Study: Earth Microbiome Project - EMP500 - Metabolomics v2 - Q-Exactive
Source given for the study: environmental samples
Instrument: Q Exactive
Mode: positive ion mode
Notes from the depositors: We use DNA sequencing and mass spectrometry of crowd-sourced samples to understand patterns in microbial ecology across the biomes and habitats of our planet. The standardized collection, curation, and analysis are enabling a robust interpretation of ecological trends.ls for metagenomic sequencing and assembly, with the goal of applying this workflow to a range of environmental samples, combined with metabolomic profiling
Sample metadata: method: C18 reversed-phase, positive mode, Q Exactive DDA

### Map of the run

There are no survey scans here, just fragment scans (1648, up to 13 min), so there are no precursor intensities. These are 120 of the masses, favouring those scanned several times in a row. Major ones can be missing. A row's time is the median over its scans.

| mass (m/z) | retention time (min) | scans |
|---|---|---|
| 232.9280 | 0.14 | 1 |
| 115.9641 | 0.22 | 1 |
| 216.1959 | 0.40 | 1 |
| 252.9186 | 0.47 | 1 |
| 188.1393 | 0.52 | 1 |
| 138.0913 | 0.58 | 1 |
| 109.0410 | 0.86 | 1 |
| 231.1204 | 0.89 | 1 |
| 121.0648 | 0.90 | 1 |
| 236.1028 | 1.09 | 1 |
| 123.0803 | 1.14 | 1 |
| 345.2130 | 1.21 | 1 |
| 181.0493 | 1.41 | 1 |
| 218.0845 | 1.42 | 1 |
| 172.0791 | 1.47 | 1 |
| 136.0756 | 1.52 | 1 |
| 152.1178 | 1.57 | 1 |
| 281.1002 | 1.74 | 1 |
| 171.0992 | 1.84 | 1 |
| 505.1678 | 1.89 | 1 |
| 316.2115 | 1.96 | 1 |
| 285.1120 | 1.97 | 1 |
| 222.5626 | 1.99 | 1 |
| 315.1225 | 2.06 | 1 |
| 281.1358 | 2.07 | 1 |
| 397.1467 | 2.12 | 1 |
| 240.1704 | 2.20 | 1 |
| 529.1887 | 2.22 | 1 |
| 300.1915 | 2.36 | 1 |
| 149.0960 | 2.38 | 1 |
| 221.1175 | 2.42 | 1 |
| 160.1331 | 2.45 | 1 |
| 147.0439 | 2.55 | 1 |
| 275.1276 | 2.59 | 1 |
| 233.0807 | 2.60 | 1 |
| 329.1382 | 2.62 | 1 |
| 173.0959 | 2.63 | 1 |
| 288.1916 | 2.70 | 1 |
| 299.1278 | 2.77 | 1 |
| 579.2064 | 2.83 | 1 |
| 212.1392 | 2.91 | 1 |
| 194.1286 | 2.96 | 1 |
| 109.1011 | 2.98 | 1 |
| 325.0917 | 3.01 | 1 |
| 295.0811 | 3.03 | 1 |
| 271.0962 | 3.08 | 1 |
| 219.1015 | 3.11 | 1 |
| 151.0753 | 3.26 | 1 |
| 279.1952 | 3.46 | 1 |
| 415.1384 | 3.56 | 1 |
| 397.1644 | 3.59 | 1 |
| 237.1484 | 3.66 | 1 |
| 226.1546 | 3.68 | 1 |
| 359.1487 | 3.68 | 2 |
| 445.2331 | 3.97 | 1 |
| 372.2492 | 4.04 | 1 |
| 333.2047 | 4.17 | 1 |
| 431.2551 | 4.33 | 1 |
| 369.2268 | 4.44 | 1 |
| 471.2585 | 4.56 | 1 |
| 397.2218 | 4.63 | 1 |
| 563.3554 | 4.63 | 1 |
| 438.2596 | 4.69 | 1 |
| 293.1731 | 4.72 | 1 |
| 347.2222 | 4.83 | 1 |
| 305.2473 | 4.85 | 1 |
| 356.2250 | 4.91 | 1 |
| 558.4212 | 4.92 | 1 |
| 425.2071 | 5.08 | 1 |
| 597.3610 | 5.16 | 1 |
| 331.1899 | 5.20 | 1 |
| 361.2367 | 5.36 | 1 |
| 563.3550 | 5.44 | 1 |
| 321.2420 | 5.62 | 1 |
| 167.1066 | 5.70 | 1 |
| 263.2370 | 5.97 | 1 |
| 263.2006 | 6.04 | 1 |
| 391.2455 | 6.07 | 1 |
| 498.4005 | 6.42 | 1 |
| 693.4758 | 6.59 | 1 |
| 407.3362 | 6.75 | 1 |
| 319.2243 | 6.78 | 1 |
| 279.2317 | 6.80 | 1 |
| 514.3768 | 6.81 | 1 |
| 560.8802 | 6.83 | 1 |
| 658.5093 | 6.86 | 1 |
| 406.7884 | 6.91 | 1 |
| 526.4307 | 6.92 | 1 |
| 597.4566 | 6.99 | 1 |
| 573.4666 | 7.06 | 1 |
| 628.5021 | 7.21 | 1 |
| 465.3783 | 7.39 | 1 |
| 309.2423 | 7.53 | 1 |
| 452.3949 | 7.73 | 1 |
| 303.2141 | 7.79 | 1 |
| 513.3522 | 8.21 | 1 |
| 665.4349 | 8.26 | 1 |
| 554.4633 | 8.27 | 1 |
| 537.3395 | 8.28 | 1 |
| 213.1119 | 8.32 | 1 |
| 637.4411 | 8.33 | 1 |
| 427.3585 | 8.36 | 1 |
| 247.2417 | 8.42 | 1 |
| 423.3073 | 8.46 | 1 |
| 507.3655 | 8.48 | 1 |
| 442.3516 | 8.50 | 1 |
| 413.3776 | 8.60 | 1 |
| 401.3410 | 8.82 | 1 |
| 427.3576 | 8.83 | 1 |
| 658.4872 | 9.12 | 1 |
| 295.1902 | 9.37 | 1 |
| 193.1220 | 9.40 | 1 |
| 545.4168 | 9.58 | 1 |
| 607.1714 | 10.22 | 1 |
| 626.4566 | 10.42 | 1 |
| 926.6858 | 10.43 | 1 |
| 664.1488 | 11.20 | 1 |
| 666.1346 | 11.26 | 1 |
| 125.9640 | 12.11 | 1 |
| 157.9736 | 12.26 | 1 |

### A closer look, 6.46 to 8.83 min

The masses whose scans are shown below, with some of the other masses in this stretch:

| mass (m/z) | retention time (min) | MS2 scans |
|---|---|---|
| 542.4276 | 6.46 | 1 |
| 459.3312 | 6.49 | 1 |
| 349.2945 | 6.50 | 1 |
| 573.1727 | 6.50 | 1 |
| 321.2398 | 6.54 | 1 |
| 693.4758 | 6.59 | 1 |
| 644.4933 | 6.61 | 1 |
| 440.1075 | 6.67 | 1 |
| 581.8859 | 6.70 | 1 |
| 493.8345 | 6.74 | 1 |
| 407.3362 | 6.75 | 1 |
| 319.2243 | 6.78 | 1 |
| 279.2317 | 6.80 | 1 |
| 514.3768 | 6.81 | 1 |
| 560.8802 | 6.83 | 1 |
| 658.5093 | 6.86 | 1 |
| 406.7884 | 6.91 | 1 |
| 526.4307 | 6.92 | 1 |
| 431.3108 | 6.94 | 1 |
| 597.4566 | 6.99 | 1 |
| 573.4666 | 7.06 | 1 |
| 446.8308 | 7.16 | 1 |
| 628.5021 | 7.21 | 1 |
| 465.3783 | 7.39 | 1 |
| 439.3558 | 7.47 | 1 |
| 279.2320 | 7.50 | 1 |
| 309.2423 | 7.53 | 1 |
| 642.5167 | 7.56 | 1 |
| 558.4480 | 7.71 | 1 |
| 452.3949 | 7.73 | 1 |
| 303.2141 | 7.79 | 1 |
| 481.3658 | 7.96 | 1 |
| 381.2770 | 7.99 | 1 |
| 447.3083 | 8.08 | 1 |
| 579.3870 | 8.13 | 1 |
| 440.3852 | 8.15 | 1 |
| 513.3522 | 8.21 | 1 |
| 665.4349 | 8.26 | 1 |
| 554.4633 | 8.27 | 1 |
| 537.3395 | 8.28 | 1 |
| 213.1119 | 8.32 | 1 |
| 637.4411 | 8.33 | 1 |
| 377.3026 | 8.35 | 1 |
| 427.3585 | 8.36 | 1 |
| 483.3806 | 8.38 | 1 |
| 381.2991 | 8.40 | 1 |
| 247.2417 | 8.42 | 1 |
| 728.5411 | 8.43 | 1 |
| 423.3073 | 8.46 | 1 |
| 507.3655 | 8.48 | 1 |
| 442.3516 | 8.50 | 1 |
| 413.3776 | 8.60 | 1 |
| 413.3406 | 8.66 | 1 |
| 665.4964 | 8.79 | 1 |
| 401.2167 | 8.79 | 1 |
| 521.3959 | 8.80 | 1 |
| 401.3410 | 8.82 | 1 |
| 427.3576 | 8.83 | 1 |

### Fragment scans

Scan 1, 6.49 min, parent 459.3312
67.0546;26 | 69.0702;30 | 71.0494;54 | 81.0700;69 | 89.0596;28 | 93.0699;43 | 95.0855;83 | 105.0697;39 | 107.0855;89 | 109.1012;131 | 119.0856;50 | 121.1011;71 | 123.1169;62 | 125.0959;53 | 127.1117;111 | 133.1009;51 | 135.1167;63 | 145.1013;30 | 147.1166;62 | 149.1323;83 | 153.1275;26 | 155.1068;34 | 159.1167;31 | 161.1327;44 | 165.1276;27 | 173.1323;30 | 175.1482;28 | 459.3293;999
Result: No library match. Tentative formulas, best first: C25H47O7+ 0.88. If right, neutral C25H46O7, [M+H]+. Under C25H47O7+: assigned product ions: 175.1482 C13H19+, 173.1323 C13H17+, 165.1276 C11H17O+, 161.1327 C12H17+, 159.1167 C12H15+, 155.1068 C9H15O2+, 153.1275 C10H17O+, 149.1323 C11H17+, 147.1166 C11H15+, 145.1013 C11H13+, 135.1167 C10H15+, 133.1009 C10H13+, 127.1117 C8H15O+, 125.0959 C8H13O+, 123.1169 C9H15+, 121.1011 C9H13+, 119.0856 C9H11+, 109.1012 C8H13+, 107.0855 C8H11+, 105.0697 C8H9+, 95.0855 C7H11+, 93.0699 C7H9+, 81.0700 C6H9+, 71.0494 C4H7O+, 69.0702 C5H9+, 67.0546 C5H7+.

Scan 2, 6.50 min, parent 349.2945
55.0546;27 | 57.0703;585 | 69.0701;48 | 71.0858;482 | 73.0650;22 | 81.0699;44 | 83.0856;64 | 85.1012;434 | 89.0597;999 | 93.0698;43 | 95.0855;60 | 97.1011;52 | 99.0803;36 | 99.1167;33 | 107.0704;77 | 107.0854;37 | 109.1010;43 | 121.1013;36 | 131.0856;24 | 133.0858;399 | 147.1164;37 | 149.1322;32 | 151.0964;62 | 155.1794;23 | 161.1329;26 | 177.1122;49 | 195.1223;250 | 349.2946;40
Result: Level 3: related to the [M+H]+ ion of 3,6,9,12-Tetraoxatetracosan-1-ol, CCCCCCCCCCCCOCCOCCOCCOCCO, with -CH2 (-14.0157 Da). (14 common, 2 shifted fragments) So [M+H]+ of C19H40O5. Most simply one CH2 fewer (demethylated form or lower homolog), position undetermined. The scaffold is a hypothesis.
Peak formulas, by exact mass: 55.0546 = C4H7+ | 57.0703 = C4H9+ | 69.0701 = C5H9+ | 71.0858 = C5H11+ | 73.0650 = C4H9O+ | 83.0856 = C6H11+ | 85.1012 = C6H13+ | 97.1011 = C7H13+ | 99.1167 = C7H15+ | 107.0704 = C4H11O3+ | 151.0964 = C6H15O4+ | 155.1794 = C11H23+ | 195.1223 = C8H19O5+ | 349.2946 = C19H41O5+ (precursor)

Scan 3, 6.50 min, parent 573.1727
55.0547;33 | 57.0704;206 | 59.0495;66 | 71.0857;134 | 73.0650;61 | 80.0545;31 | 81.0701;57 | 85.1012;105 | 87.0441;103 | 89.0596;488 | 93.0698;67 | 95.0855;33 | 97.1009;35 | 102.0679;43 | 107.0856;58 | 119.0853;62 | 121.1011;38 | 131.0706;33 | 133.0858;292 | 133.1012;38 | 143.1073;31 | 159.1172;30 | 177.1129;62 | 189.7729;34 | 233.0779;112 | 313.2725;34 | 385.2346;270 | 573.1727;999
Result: Ion C30H30NaO10+, likely [M+Na]+ of C30H30O10; structure open. This ion alone may not settle the call. Estimated probability 0.91.
Peak formulas, by exact mass: 55.0547 = C4H7+ | 57.0704 = C4H9+ | 59.0495 = C3H7O+ | 71.0857 = C5H11+ | 73.0650 = C4H9O+ | 81.0701 = C6H9+ | 85.1012 = C6H13+ | 87.0441 = C4H7O2+ | 89.0596 = C4H9O2+ | 93.0698 = C7H9+ | 95.0855 = C7H11+ | 97.1009 = C7H13+ | 107.0856 = C8H11+ | 119.0853 = C9H11+ | 121.1011 = C9H13+ | 131.0706 = C6H11O3+ | 133.0858 = C6H13O3+ | 133.1012 = C10H13+ | 143.1073 = C8H15O2+ | 159.1172 = C12H15+ | 177.1129 = C8H17O4+ | 233.0779 = C11H14NaO4+ | 573.1727 = C30H30NaO10+ (precursor)

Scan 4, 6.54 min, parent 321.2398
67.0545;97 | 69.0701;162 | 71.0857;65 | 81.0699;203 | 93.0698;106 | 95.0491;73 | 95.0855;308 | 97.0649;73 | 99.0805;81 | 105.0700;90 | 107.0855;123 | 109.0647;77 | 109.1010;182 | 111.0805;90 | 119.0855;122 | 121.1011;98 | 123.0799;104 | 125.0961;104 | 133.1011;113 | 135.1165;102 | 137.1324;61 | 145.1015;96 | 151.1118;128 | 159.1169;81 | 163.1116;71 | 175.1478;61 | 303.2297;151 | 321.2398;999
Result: The ion is C18H34NaO3+. This ion alone may not settle the call. Estimated probability 0.90.
Peak formulas, by exact mass: 67.0545 = C5H7+ | 69.0701 = C5H9+ | 71.0857 = C5H11+ | 81.0699 = C6H9+ | 93.0698 = C7H9+ | 95.0491 = C6H7O+ | 95.0855 = C7H11+ | 97.0649 = C6H9O+ | 99.0805 = C6H11O+ | 105.0700 = C8H9+ | 107.0855 = C8H11+ | 109.0647 = C7H9O+ | 109.1010 = C8H13+ | 111.0805 = C7H11O+ | 119.0855 = C9H11+ | 121.1011 = C9H13+ | 123.0799 = C8H11O+ | 125.0961 = C8H13O+ | 133.1011 = C10H13+ | 135.1165 = C10H15+ | 137.1324 = C10H17+ | 145.1015 = C11H13+ | 151.1118 = C10H15O+ | 159.1169 = C12H15+ | 163.1116 = C11H15O+ | 175.1478 = C13H19+ | 303.2297 = C18H32NaO2+ (H2O lost) | 321.2398 = C18H34NaO3+ (precursor)

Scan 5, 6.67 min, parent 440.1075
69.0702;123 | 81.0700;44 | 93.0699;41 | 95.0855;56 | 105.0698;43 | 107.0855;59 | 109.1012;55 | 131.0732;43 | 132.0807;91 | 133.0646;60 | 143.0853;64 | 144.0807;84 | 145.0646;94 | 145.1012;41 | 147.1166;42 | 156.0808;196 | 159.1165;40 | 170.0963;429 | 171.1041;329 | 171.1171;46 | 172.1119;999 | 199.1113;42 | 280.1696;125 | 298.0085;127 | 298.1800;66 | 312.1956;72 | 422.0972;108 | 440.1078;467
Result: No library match. Tentative formulas, best first: C21H18N3O8+ 0.09. Mass differences fit H2O to 422.0972. By mass alone: 172.1119 C12H14N+, 170.0963 C12H12N+, 156.0808 C11H10N+, 144.0807 C10H10N+, 143.0853 C11H11+, 132.0807 C9H10N+, 109.1012 C8H13+, 107.0855 C8H11+, 95.0855 C7H11+, 69.0702 C5H9+.

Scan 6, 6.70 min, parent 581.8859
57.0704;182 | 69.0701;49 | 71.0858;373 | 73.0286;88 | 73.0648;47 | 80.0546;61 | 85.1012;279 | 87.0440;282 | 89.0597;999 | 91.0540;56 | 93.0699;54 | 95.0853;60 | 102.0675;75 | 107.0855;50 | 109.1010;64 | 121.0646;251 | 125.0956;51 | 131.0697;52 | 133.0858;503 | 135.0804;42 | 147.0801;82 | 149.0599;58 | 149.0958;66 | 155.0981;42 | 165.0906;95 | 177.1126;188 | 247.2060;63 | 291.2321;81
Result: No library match. No confident formula. By mass alone: 149.0958 C10H13O+, 133.0858 C6H13O3+, 131.0697 C6H11O3+, 125.0956 C8H13O+, 121.0646 C8H9O+, 109.1010 C8H13+, 95.0853 C7H11+, 93.0699 C7H9+, 91.0540 C7H7+, 89.0597 C4H9O2+, 87.0440 C4H7O2+, 85.1012 C6H13+, 73.0286 C3H5O2+, 71.0858 C5H11+.

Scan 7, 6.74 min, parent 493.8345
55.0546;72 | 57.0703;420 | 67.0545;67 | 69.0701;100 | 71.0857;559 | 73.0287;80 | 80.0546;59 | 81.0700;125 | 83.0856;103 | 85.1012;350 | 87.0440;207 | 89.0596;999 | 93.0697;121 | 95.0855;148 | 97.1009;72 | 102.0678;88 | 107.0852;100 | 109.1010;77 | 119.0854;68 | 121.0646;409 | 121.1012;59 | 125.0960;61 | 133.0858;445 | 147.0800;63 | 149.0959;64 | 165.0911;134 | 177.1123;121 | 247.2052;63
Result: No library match. No confident formula. By mass alone: 165.0911 C10H13O2+, 149.0959 C10H13O+, 133.0858 C6H13O3+, 125.0960 C8H13O+, 121.1012 C9H13+, 121.0646 C8H9O+, 119.0854 C9H11+, 109.1010 C8H13+, 107.0852 C8H11+, 97.1009 C7H13+, 95.0855 C7H11+, 93.0697 C7H9+, 89.0596 C4H9O2+, 87.0440 C4H7O2+, 85.1012 C6H13+, 83.0856 C6H11+, 81.0700 C6H9+, 73.0287 C3H5O2+, 71.0857 C5H11+, 69.0701 C5H9+, 67.0545 C5H7+, 57.0703 C4H9+, 55.0546 C4H7+.

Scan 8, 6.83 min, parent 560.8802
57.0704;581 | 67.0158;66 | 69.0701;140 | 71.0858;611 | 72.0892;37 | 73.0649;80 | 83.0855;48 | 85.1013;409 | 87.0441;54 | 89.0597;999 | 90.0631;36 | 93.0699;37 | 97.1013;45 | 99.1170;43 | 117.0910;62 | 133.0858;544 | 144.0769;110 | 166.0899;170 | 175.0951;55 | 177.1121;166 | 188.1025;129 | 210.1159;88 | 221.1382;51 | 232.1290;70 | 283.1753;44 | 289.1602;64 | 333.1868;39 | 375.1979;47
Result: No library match. No confident formula. By mass alone: 144.0769 C5H10N3O2+, 133.0858 C6H13O3+, 117.0910 C6H13O2+, 89.0597 C4H9O2+, 87.0441 C4H7O2+, 85.1013 C6H13+, 73.0649 C4H9O+, 71.0858 C5H11+, 69.0701 C5H9+, 57.0704 C4H9+.

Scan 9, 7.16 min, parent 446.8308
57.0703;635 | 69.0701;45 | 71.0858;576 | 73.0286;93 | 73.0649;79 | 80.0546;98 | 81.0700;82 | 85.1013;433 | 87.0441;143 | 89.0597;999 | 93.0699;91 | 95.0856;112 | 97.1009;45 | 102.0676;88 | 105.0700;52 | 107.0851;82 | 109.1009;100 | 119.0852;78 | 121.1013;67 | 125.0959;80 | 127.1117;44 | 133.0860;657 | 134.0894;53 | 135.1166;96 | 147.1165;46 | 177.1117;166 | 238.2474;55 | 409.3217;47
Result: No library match. No confident formula. By mass alone: 135.1166 C10H15+, 133.0860 C6H13O3+, 125.0959 C8H13O+, 121.1013 C9H13+, 119.0852 C9H11+, 109.1009 C8H13+, 107.0851 C8H11+, 105.0700 C8H9+, 95.0856 C7H11+, 93.0699 C7H9+, 89.0597 C4H9O2+, 87.0441 C4H7O2+, 85.1013 C6H13+, 81.0700 C6H9+, 73.0649 C4H9O+, 73.0286 C3H5O2+, 71.0858 C5H11+, 57.0703 C4H9+.

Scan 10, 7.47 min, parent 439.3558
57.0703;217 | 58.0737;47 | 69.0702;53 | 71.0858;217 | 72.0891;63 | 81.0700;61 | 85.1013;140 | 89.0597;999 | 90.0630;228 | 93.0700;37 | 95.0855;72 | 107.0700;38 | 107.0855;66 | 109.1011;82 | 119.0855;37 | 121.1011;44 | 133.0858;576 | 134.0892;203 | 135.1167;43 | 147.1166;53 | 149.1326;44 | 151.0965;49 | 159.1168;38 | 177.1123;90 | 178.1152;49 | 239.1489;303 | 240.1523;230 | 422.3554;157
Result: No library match. No confident formula. By mass alone: 147.1166 C11H15+, 133.0858 C6H13O3+, 109.1011 C8H13+, 107.0855 C8H11+, 95.0855 C7H11+, 89.0597 C4H9O2+, 85.1013 C6H13+, 81.0700 C6H9+, 71.0858 C5H11+, 69.0702 C5H9+, 57.0703 C4H9+.

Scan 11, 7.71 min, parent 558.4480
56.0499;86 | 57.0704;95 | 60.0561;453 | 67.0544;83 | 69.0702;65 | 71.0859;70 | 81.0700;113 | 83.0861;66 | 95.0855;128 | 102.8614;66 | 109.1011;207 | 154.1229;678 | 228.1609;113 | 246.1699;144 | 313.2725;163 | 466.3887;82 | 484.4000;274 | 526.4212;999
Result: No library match. No confident formula. Mass differences fit CH4O to 526.4212. By mass alone: 154.1229 C9H16NO+, 109.1011 C8H13+, 95.0855 C7H11+, 81.0700 C6H9+, 71.0859 C5H11+, 69.0702 C5H9+, 67.0544 C5H7+, 56.0499 C3H6N+.

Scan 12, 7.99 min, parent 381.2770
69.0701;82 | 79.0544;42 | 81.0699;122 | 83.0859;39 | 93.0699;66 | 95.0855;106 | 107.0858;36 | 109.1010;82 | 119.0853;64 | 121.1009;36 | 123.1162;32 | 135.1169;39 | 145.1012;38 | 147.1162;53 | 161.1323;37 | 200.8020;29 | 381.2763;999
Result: Ion formula probably C26H37O2+. Possibly formed in the source. Estimated probability 0.81.
Peak formulas, by exact mass: 69.0701 = C5H9+ | 79.0544 = C6H7+ | 81.0699 = C6H9+ | 83.0859 = C6H11+ | 93.0699 = C7H9+ | 95.0855 = C7H11+ | 107.0858 = C8H11+ | 109.1010 = C8H13+ | 119.0853 = C9H11+ | 121.1009 = C9H13+ | 123.1162 = C9H15+ | 135.1169 = C10H15+ | 145.1012 = C11H13+ | 147.1162 = C11H15+ | 161.1323 = C12H17+ | 381.2763 = C26H37O2+ (precursor)

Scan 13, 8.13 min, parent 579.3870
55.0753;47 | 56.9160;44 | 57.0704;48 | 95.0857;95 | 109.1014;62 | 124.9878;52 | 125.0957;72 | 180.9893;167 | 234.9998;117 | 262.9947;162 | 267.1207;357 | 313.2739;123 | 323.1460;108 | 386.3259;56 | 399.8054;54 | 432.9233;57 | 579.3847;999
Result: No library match. No confident formula. By mass alone: 125.0957 C8H13O+, 109.1014 C8H13+, 95.0857 C7H11+, 57.0704 C4H9+.

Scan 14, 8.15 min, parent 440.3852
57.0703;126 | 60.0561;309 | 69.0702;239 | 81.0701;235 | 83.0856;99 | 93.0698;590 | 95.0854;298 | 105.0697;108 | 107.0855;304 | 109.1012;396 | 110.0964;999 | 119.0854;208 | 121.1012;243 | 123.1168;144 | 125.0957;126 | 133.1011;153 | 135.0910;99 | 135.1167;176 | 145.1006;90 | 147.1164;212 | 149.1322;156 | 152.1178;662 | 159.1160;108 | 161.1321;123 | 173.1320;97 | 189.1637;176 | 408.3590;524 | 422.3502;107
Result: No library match. Tentative formulas, best first: C25H50N3O3+ 0.21. Mass differences fit CH4O to 408.3590. By mass alone: 173.1320 C13H17+, 161.1321 C12H17+, 152.1178 C8H14N3+, 149.1322 C11H17+, 147.1164 C11H15+, 145.1006 C11H13+, 135.1167 C10H15+, 133.1011 C10H13+, 125.0957 C8H13O+, 123.1168 C9H15+, 121.1012 C9H13+, 119.0854 C9H11+, 110.0964 C7H12N+, 109.1012 C8H13+, 107.0855 C8H11+, 105.0697 C8H9+, 95.0854 C7H11+, 93.0698 C7H9+, 83.0856 C6H11+, 81.0701 C6H9+, 69.0702 C5H9+, 57.0703 C4H9+.

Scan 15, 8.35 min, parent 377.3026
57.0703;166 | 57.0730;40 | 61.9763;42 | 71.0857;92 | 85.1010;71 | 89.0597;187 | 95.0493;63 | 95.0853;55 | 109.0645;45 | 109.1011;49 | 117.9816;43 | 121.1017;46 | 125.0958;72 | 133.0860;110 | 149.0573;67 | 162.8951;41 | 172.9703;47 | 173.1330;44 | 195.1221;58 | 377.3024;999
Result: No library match. No confident formula. By mass alone: 133.0860 C6H13O3+, 125.0958 C8H13O+, 109.1011 C8H13+, 109.0645 C7H9O+, 95.0853 C7H11+, 95.0493 C6H7O+, 89.0597 C4H9O2+, 85.1010 C6H13+, 71.0857 C5H11+, 57.0703 C4H9+.

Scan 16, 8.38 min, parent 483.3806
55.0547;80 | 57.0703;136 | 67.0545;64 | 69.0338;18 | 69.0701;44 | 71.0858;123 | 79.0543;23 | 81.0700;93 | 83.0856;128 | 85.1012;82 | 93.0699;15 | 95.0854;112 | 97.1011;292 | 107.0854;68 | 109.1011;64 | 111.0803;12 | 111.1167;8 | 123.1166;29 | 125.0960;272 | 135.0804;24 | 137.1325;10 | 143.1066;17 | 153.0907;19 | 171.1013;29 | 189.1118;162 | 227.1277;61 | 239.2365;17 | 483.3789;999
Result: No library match. No confident formula. By mass alone: 171.1013 C9H15O3+, 143.1066 C8H15O2+, 135.0804 C9H11O+, 125.0960 C8H13O+, 123.1166 C9H15+, 109.1011 C8H13+, 107.0854 C8H11+, 97.1011 C7H13+, 95.0854 C7H11+, 93.0699 C7H9+, 85.1012 C6H13+, 83.0856 C6H11+, 81.0700 C6H9+, 79.0543 C6H7+, 71.0858 C5H11+, 69.0701 C5H9+, 69.0338 C4H5O+, 67.0545 C5H7+, 57.0703 C4H9+, 55.0547 C4H7+.

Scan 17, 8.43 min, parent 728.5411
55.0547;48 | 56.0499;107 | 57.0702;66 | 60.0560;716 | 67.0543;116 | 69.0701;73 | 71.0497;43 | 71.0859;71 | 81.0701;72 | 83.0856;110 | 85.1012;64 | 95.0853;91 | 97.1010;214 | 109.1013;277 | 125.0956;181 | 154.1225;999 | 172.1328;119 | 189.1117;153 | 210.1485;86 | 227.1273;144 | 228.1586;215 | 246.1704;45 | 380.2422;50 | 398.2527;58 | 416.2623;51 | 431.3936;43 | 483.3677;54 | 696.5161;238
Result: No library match. No confident formula. Mass differences fit CH4O to 696.5161. By mass alone: 172.1328 C9H18NO2+, 154.1225 C9H16NO+, 125.0956 C8H13O+, 109.1013 C8H13+, 97.1010 C7H13+, 95.0853 C7H11+, 85.1012 C6H13+, 83.0856 C6H11+, 81.0701 C6H9+, 71.0859 C5H11+, 69.0701 C5H9+, 67.0543 C5H7+, 57.0702 C4H9+, 56.0499 C3H6N+.

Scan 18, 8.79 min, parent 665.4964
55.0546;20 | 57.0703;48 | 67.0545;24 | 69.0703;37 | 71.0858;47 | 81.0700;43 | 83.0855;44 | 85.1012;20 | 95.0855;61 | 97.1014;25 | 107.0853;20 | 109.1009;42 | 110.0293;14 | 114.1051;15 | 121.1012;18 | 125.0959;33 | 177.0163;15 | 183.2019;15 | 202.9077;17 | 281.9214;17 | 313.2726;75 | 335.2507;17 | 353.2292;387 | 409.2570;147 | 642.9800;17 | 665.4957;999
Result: Ion formula probably C37H70NaO8+.
Peak formulas, by exact mass: 55.0546 = C4H7+ | 57.0703 = C4H9+ | 67.0545 = C5H7+ | 69.0703 = C5H9+ | 71.0858 = C5H11+ | 81.0700 = C6H9+ | 83.0855 = C6H11+ | 85.1012 = C6H13+ | 95.0855 = C7H11+ | 97.1014 = C7H13+ | 107.0853 = C8H11+ | 109.1009 = C8H13+ | 121.1012 = C9H13+ | 125.0959 = C8H13O+ | 313.2726 = C19H37O3+ | 353.2292 = C18H34NaO5+ | 409.2570 = C21H38NaO6+ | 665.4957 = C37H70NaO8+ (precursor)

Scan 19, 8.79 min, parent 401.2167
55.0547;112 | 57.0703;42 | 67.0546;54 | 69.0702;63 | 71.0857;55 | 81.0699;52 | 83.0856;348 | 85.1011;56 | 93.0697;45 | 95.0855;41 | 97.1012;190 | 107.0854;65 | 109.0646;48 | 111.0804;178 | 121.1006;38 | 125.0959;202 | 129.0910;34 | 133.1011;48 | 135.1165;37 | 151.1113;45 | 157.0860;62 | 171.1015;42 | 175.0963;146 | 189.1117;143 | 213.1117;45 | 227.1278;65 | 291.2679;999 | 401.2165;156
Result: Ion formula probably C20H33O8+. Estimated probability 0.60.
Peak formulas, by exact mass: 55.0547 = C4H7+ | 57.0703 = C4H9+ | 67.0546 = C5H7+ | 69.0702 = C5H9+ | 71.0857 = C5H11+ | 81.0699 = C6H9+ | 83.0856 = C6H11+ | 85.1011 = C6H13+ | 93.0697 = C7H9+ | 95.0855 = C7H11+ | 97.1012 = C7H13+ | 107.0854 = C8H11+ | 109.0646 = C7H9O+ | 111.0804 = C7H11O+ | 125.0959 = C8H13O+ | 133.1011 = C10H13+ | 151.1113 = C10H15O+ | 157.0860 = C8H13O3+ | 171.1015 = C9H15O3+ | 175.0963 = C8H15O4+ | 189.1117 = C9H17O4+ | 213.1117 = C11H17O4+ | 227.1278 = C12H19O4+ | 401.2165 = C20H33O8+ (precursor)

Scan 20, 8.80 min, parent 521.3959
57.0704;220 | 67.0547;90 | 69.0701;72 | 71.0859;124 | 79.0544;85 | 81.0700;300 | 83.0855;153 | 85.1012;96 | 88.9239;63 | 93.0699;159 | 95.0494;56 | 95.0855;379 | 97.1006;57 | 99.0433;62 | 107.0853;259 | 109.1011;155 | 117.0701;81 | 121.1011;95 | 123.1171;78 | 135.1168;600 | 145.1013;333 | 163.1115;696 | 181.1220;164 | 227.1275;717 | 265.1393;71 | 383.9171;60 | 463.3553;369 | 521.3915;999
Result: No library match. Tentative formulas, best first: C28H58O6P+ 0.46; C30H53N2O5+ 0.16. By mass alone: 163.1115 C11H15O+, 145.1013 C11H13+, 135.1168 C10H15+, 123.1171 C9H15+, 121.1011 C9H13+, 117.0701 C9H9+, 109.1011 C8H13+, 107.0853 C8H11+, 97.1006 C7H13+, 95.0855 C7H11+, 95.0494 C6H7O+, 93.0699 C7H9+, 85.1012 C6H13+, 83.0855 C6H11+, 81.0700 C6H9+, 79.0544 C6H7+, 71.0859 C5H11+, 69.0701 C5H9+, 57.0704 C4H9+.

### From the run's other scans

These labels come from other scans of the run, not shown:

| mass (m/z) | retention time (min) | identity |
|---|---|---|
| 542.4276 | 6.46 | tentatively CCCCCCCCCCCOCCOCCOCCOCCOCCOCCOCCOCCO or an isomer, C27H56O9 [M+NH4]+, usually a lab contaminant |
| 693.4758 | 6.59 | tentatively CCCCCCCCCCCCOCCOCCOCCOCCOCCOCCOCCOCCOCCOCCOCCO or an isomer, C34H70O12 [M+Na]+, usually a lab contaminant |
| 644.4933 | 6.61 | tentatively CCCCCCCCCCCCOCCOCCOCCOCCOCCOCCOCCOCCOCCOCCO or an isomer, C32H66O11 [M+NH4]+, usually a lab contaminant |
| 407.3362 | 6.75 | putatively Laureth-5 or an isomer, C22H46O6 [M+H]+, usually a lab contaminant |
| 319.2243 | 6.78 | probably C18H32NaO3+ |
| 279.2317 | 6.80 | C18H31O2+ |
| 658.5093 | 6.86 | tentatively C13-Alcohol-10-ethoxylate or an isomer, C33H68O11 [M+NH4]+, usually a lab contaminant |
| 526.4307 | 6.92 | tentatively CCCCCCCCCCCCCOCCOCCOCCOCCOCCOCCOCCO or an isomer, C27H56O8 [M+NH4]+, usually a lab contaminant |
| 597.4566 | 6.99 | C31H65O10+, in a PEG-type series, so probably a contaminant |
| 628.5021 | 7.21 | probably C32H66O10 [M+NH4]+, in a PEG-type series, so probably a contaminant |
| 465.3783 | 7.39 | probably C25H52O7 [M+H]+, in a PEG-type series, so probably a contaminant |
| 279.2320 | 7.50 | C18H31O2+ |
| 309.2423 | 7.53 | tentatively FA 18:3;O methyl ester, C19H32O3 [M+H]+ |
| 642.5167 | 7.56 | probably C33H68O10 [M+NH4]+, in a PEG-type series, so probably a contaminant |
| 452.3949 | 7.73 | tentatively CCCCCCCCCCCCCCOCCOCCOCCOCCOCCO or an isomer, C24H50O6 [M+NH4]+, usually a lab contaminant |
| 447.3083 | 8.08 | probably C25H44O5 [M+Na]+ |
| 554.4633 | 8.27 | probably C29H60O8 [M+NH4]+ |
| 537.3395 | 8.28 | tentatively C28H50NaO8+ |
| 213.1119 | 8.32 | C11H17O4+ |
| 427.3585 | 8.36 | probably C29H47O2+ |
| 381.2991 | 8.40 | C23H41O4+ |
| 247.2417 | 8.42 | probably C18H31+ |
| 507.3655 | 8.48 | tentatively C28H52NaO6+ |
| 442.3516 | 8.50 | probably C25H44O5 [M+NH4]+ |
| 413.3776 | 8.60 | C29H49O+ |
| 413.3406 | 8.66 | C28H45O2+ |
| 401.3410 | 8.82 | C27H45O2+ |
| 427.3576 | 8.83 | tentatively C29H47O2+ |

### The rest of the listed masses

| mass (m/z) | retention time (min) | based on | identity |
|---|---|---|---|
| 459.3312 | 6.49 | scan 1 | unknown |
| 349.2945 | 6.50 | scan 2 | probably C19H40O5 [M+H]+ |
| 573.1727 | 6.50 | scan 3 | probably C30H30O10 [M+Na]+ |
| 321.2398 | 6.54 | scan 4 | probably C18H34NaO3+ |
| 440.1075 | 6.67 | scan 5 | unknown |
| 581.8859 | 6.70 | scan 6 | unknown |
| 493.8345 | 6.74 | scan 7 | unknown |
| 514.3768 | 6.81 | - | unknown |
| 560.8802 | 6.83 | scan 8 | unknown |
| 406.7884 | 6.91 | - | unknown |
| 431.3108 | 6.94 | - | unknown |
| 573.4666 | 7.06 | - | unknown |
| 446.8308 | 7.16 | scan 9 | unknown |
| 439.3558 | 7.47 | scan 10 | unknown |
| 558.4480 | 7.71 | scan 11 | unknown |
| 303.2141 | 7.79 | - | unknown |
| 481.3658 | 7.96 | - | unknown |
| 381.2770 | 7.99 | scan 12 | tentatively C26H37O2+ |
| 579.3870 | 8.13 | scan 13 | unknown |
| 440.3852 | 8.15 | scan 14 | unknown |
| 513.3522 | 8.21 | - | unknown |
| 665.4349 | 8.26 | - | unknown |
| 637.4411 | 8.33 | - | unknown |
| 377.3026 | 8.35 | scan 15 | unknown |
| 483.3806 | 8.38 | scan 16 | unknown |
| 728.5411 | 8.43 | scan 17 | unknown |
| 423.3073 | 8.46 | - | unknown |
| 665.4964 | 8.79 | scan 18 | tentatively C37H70NaO8+ |
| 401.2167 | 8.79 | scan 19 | tentatively C20H33O8+ |
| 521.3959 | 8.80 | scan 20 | unknown |